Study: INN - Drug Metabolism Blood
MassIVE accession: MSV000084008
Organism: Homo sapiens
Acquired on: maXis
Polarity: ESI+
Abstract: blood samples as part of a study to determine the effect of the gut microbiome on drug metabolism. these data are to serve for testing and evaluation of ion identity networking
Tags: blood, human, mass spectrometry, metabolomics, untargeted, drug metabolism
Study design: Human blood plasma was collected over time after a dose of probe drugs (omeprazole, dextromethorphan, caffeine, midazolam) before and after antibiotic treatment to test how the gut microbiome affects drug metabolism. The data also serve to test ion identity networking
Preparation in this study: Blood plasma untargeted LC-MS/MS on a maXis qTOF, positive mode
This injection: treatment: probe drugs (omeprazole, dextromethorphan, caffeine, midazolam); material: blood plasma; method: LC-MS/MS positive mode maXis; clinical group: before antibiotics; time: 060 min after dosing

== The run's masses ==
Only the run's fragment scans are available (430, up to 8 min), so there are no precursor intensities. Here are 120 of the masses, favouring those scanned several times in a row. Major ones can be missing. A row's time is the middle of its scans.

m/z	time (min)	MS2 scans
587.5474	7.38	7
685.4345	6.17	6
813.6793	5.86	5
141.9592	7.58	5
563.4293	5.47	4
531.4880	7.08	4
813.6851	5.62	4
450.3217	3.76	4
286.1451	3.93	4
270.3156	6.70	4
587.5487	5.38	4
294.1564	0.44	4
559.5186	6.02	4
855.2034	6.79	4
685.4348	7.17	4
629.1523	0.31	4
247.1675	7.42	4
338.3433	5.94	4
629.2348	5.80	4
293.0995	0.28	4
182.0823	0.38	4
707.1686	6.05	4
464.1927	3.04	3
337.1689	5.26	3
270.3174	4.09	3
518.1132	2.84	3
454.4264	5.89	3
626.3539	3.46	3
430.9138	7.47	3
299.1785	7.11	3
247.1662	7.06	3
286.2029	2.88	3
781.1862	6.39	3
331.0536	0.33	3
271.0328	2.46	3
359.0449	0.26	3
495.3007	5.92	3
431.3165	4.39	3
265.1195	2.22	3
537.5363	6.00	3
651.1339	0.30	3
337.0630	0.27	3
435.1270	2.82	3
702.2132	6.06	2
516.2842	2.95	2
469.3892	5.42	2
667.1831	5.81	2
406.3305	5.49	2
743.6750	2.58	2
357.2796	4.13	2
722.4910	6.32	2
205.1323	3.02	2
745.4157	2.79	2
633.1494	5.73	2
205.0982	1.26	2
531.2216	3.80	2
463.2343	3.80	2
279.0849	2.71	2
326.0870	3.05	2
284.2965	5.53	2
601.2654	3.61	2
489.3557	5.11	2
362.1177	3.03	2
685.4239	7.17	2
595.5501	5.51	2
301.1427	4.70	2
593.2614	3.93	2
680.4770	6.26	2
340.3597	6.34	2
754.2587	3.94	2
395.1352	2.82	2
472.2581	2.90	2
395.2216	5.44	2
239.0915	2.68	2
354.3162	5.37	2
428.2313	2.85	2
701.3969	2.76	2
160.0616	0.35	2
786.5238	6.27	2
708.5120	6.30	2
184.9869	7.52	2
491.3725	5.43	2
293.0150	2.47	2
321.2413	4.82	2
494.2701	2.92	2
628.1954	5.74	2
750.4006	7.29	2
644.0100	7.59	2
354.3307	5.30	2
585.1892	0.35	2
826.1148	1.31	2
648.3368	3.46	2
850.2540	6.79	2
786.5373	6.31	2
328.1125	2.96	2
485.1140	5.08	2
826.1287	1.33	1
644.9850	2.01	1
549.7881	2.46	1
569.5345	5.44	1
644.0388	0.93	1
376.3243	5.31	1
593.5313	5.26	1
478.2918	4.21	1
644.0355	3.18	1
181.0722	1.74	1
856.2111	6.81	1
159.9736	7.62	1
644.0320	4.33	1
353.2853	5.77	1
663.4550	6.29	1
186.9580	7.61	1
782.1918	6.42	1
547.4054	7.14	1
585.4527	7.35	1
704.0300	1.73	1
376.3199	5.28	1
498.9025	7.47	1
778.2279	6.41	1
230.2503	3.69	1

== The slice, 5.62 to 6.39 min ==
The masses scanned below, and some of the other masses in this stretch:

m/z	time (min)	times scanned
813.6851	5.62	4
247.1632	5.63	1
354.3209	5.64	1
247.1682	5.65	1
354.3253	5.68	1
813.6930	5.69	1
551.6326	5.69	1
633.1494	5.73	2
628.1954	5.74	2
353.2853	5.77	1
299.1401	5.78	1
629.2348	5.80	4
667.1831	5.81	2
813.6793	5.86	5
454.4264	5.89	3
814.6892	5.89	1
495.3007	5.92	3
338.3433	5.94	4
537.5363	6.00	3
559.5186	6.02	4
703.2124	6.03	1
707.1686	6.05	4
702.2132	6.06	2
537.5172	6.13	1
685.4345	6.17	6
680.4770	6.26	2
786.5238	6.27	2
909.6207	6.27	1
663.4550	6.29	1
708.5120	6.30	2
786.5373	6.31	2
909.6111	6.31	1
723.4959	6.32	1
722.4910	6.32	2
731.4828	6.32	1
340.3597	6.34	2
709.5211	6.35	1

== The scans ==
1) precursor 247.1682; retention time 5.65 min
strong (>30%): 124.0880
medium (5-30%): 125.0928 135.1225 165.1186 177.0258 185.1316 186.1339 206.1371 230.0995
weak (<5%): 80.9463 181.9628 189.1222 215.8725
The ion is C12H19N6+. A better scan would help confirm this.
Assigned peaks: 124.0880: C6H10N3+

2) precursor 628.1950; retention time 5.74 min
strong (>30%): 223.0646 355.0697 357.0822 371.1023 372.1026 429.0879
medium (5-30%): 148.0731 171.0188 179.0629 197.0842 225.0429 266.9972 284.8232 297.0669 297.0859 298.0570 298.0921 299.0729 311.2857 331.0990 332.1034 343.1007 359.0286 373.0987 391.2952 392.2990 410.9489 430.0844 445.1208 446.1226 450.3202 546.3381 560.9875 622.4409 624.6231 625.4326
Ion formula probably C27H34NO16+. A better scan would help confirm this.
Assigned peaks: 266.9972: C7H7O11+ | 298.0570: C12H12NO8+ | 298.0921: C13H16NO7+ | 343.1007: C15H19O9+ | 357.0822: C15H17O10+ | 373.0987: C12H21O13+ | 429.0879: C14H21O15+ | 430.0844: C13H20NO15+ | 445.1208: C15H25O15+ | 446.1226: C25H20NO7+

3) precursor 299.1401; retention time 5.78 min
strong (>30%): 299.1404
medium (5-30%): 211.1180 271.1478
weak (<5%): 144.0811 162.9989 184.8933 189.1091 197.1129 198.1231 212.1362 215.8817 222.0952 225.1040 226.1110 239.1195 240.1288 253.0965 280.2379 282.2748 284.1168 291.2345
Ion formula probably C17H19N2O3+. A better scan would help confirm this.

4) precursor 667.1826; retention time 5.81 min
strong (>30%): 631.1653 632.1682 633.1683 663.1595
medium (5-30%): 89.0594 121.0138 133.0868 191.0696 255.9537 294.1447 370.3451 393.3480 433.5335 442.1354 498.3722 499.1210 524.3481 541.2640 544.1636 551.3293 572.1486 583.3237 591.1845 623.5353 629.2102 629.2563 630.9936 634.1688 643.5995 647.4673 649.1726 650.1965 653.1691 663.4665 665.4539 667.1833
Losses from the precursor: H2O to 649.1726, 2 H2O to 631.1653. Fragments with one fitting formula: 89.0594 C4H9O2+. Formula: undetermined. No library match.

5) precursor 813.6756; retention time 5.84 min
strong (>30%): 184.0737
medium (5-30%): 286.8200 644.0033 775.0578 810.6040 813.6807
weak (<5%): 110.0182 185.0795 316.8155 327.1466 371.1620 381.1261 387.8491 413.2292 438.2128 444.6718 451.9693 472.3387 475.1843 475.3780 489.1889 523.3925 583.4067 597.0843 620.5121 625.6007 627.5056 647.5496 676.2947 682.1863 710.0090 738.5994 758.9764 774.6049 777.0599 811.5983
A weak lead: SM 42:2;O2, C47H93N2O6P, [M+H]+. A better scan would help confirm this.
Assigned peaks: 647.5496: C36H76N2O5P+ | 813.6807: C47H94N2O6P+ (precursor)

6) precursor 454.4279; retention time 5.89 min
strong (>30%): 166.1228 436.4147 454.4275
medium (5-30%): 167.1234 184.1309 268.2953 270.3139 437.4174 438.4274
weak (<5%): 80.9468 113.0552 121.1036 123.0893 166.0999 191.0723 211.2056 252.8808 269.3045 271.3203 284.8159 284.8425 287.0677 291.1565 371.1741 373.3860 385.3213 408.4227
[M+H]+ of C28H55NO3; a weak lead is 10-(octadecylamino)-10-oxodecanoic acid, CCCCCCCCCCCCCCCCCCNC(=O)CCCCCCCCC(=O)O or something close to it.
Assigned peaks: 166.1228: C10H16NO+ | 270.3139: C18H40N+ | 436.4147: C28H54NO2+ (loss of H2O) | 454.4275: C28H56NO3+ (precursor)

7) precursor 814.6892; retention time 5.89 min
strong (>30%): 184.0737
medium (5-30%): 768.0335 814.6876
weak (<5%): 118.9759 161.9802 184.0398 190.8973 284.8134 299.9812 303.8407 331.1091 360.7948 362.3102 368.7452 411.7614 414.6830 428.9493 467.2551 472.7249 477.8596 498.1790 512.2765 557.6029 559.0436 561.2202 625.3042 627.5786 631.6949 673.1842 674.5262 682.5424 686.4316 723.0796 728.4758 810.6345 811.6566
Ion formula probably C47H94N2O6P+. The selected precursor is its M+1 isotope peak.

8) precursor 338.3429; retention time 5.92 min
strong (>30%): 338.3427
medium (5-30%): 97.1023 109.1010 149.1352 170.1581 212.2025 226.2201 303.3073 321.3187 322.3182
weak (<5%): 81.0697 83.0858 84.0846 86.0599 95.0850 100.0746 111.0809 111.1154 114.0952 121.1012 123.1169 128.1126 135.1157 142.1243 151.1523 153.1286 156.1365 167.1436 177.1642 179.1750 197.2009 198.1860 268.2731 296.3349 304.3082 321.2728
Likely the lipid FA 22:1 amide (C22H43NO, [M+H]+).
Assigned peaks: 81.0697: C6H9+ | 83.0858: C6H11+ | 86.0599: C4H8NO+ | 95.0850: C7H11+ | 97.1023: C7H13+ | 100.0746: C5H10NO+ | 109.1010: C8H13+ | 111.0809: C7H11O+ | 111.1154: C8H15+ | 121.1012: C9H13+ | 123.1169: C9H15+ | 135.1157: C10H15+ | 142.1243: C8H16NO+ | 153.1286: C10H17O+ | 156.1365: C9H18NO+ | 167.1436: C11H19O+ | 177.1642: C13H21+ | 198.1860: C12H24NO+ | 212.2025: C13H26NO+ | 303.3073: C22H39+ (loss of H2O + NH3) | 321.3187: C22H41O+ (loss of NH3) | 338.3427: C22H44NO+ (precursor)

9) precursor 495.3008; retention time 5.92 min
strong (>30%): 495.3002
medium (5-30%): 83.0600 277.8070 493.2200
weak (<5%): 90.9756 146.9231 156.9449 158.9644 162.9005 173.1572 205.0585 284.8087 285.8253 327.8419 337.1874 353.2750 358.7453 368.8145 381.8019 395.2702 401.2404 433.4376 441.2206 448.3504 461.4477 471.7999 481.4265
The ion is C29H45NaO3P+. Another ion of the same compound would help confirm this.

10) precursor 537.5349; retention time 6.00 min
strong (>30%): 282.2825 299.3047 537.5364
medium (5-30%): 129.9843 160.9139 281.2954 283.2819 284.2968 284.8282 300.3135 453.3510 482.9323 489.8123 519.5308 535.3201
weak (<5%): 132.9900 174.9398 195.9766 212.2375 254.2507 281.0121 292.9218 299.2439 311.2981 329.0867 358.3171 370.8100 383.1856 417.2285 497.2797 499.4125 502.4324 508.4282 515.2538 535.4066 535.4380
Ion formula probably C34H69N2O2+.
Chance of each structure for C34H68N2O2 [M+H]+: N-[2-(hexadecanoylamino)ethyl]hexadecanamide, CCCCCCCCCCCCCCCC(=O)NCCNC(=O)CCCCCCCCCCCCCCC, p=21% | not listed, p=79%
Assigned peaks: 254.2507: C16H32NO+ | 281.2954: C18H37N2+ | 282.2825: C18H36NO+ | 284.2968: C18H38NO+ | 299.3047: C18H39N2O+ | 519.5308: C34H67N2O+ (loss of H2O) | 537.5364: C34H69N2O2+ (precursor)

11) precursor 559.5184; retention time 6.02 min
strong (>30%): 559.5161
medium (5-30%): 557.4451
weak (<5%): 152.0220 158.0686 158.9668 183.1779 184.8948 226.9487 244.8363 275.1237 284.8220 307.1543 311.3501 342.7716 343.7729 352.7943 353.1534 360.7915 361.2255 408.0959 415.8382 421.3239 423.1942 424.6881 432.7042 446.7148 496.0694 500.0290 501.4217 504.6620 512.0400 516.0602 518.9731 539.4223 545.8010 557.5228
Ion formula probably C34H68N2NaO2+. Another ion of the same compound would help confirm this.

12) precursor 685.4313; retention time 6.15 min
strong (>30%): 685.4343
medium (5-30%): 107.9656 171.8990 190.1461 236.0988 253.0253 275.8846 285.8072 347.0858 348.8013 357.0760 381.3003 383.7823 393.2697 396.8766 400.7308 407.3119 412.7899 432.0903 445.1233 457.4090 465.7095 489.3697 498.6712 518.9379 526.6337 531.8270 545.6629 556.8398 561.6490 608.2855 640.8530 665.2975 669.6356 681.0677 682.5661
Ion formula probably C42H63NaO4P+. Another ion of the same compound would help confirm this.

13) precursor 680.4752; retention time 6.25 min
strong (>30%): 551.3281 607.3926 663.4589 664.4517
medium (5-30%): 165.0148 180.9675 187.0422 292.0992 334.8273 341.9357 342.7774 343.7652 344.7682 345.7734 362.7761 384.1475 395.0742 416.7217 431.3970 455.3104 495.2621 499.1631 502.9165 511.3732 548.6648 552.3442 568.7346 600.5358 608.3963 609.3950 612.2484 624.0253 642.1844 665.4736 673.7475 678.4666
Ion formula probably C42H67NO4P+. A better scan would help confirm this.
Assigned peaks: 495.2621: C30H40O4P+ | 551.3281: C34H48O4P+ | 607.3926: C38H56O4P+ (loss of C4H11N) | 663.4589: C42H64O4P+ (loss of NH3) | 664.4517: C41H63NO4P+ (loss of CH4)

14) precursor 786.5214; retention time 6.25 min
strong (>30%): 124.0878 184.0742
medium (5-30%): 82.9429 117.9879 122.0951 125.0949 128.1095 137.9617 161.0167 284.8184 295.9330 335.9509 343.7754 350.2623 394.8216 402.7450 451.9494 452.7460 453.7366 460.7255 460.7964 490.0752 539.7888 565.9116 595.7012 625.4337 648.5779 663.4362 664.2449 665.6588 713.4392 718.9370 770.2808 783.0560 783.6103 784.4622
Ion formula probably C42H77NO10P+. A better scan would help confirm this.
Assigned peaks: 122.0951: C8H12N+ | 125.0949: C8H13O+ | 713.4392: C38H66O10P+ (loss of C4H11N)

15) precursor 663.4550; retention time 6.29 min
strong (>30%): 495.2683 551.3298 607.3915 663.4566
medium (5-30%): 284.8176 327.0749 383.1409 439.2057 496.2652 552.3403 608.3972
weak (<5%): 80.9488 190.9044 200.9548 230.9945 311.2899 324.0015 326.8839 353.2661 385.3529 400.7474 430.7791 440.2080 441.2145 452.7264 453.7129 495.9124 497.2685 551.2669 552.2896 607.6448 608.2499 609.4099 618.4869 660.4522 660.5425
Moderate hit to Tris(2,4-di-tert-butylphenyl)phosphate, CC(C)(C)c1ccc(OP(=O)(Oc2ccc(C(C)(C)C)cc2C(C)(C)C)Oc2ccc(C(C)(C)C)cc2C(C)(C)C)c(C(C)(C)C)c1; C42H63O4P as [M+H]+. The formula is firmer than the structure.
Assigned peaks: 327.0749: C18H16O4P+ | 383.1409: C22H24O4P+ | 439.2057: C26H32O4P+ | 441.2145: C26H34O4P+ | 495.2683: C30H40O4P+ | 551.3298: C34H48O4P+ | 607.3915: C38H56O4P+ (loss of C4H8) | 663.4566: C42H64O4P+ (precursor)

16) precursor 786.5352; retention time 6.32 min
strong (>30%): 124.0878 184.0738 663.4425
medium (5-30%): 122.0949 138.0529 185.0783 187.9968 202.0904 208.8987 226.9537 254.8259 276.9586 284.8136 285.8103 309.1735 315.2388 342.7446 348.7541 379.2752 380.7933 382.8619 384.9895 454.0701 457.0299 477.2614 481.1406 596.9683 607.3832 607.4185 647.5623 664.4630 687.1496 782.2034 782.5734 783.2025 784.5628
Ion formula probably C42H77NO10P+. A better scan would help confirm this.

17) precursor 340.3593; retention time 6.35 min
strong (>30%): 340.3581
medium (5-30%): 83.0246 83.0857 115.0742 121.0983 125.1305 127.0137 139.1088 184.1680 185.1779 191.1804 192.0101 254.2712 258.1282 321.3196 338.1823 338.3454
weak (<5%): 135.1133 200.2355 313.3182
Ion formula probably C22H46NO+. A better scan would help confirm this.

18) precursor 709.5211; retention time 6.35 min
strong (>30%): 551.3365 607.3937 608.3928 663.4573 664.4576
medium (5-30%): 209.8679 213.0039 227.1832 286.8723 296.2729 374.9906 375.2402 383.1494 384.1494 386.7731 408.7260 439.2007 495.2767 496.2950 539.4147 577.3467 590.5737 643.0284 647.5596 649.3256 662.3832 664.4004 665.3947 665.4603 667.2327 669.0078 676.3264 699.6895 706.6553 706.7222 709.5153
Ion formula probably C41H74O7P+. Another ion of the same compound would help confirm this. Some main peaks are unassigned, so the spectrum may be mixed.

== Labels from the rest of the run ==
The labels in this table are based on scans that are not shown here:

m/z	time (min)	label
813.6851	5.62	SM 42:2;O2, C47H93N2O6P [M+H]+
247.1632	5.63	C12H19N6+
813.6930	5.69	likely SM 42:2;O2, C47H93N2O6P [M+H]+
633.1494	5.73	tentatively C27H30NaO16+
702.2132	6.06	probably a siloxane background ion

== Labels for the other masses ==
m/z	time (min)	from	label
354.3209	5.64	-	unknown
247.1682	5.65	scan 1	probably C12H19N6+
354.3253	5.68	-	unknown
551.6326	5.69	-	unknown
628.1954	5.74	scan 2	tentatively C27H34NO16+
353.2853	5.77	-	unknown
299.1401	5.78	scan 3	tentatively C17H19N2O3+
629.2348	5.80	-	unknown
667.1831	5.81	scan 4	unknown
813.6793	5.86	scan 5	tentatively SM 42:2;O2, C47H93N2O6P [M+H]+
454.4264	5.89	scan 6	tentatively 10-(octadecylamino)-10-oxodecanoic acid or an isomer, C28H55NO3 [M+H]+, usually a lab contaminant
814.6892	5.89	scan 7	perhaps an isotope peak of C47H94N2O6P+
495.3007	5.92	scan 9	probably C29H45NaO3P+
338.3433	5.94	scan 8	likely FA 22:1 amide, C22H43NO [M+H]+, usually a lab contaminant
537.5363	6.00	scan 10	tentatively C34H69N2O2+
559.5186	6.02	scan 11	tentatively C34H68N2NaO2+
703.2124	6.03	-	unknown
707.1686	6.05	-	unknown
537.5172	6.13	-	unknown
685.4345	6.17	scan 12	tentatively C42H63NaO4P+
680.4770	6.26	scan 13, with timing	probably [M+NH4]+ of the molecule that gives 663.4550 (tentatively Tris(2,4-di-tert-butylphenyl)phosphate or an isomer), usually a lab contaminant
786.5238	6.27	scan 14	tentatively C42H77NO10P+
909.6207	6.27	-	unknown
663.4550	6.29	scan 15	tentatively Tris(2,4-di-tert-butylphenyl)phosphate or an isomer, C42H63O4P [M+H]+, usually a lab contaminant
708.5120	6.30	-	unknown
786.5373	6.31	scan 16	tentatively C42H77NO10P+
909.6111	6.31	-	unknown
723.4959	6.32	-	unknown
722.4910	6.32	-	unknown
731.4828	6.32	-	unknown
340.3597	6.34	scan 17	tentatively C22H46NO+
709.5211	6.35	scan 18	tentatively C41H74O7P+ (the spectrum may be mixed)

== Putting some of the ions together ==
- At 6.29 min, 2 masses probably come from one molecule, tentatively Tris(2,4-di-tert-butylphenyl)phosphate or an isomer (C42H63O4P), usually a lab contaminant: 663.4550 [M+H]+ and 680.4770 [M+NH4]+.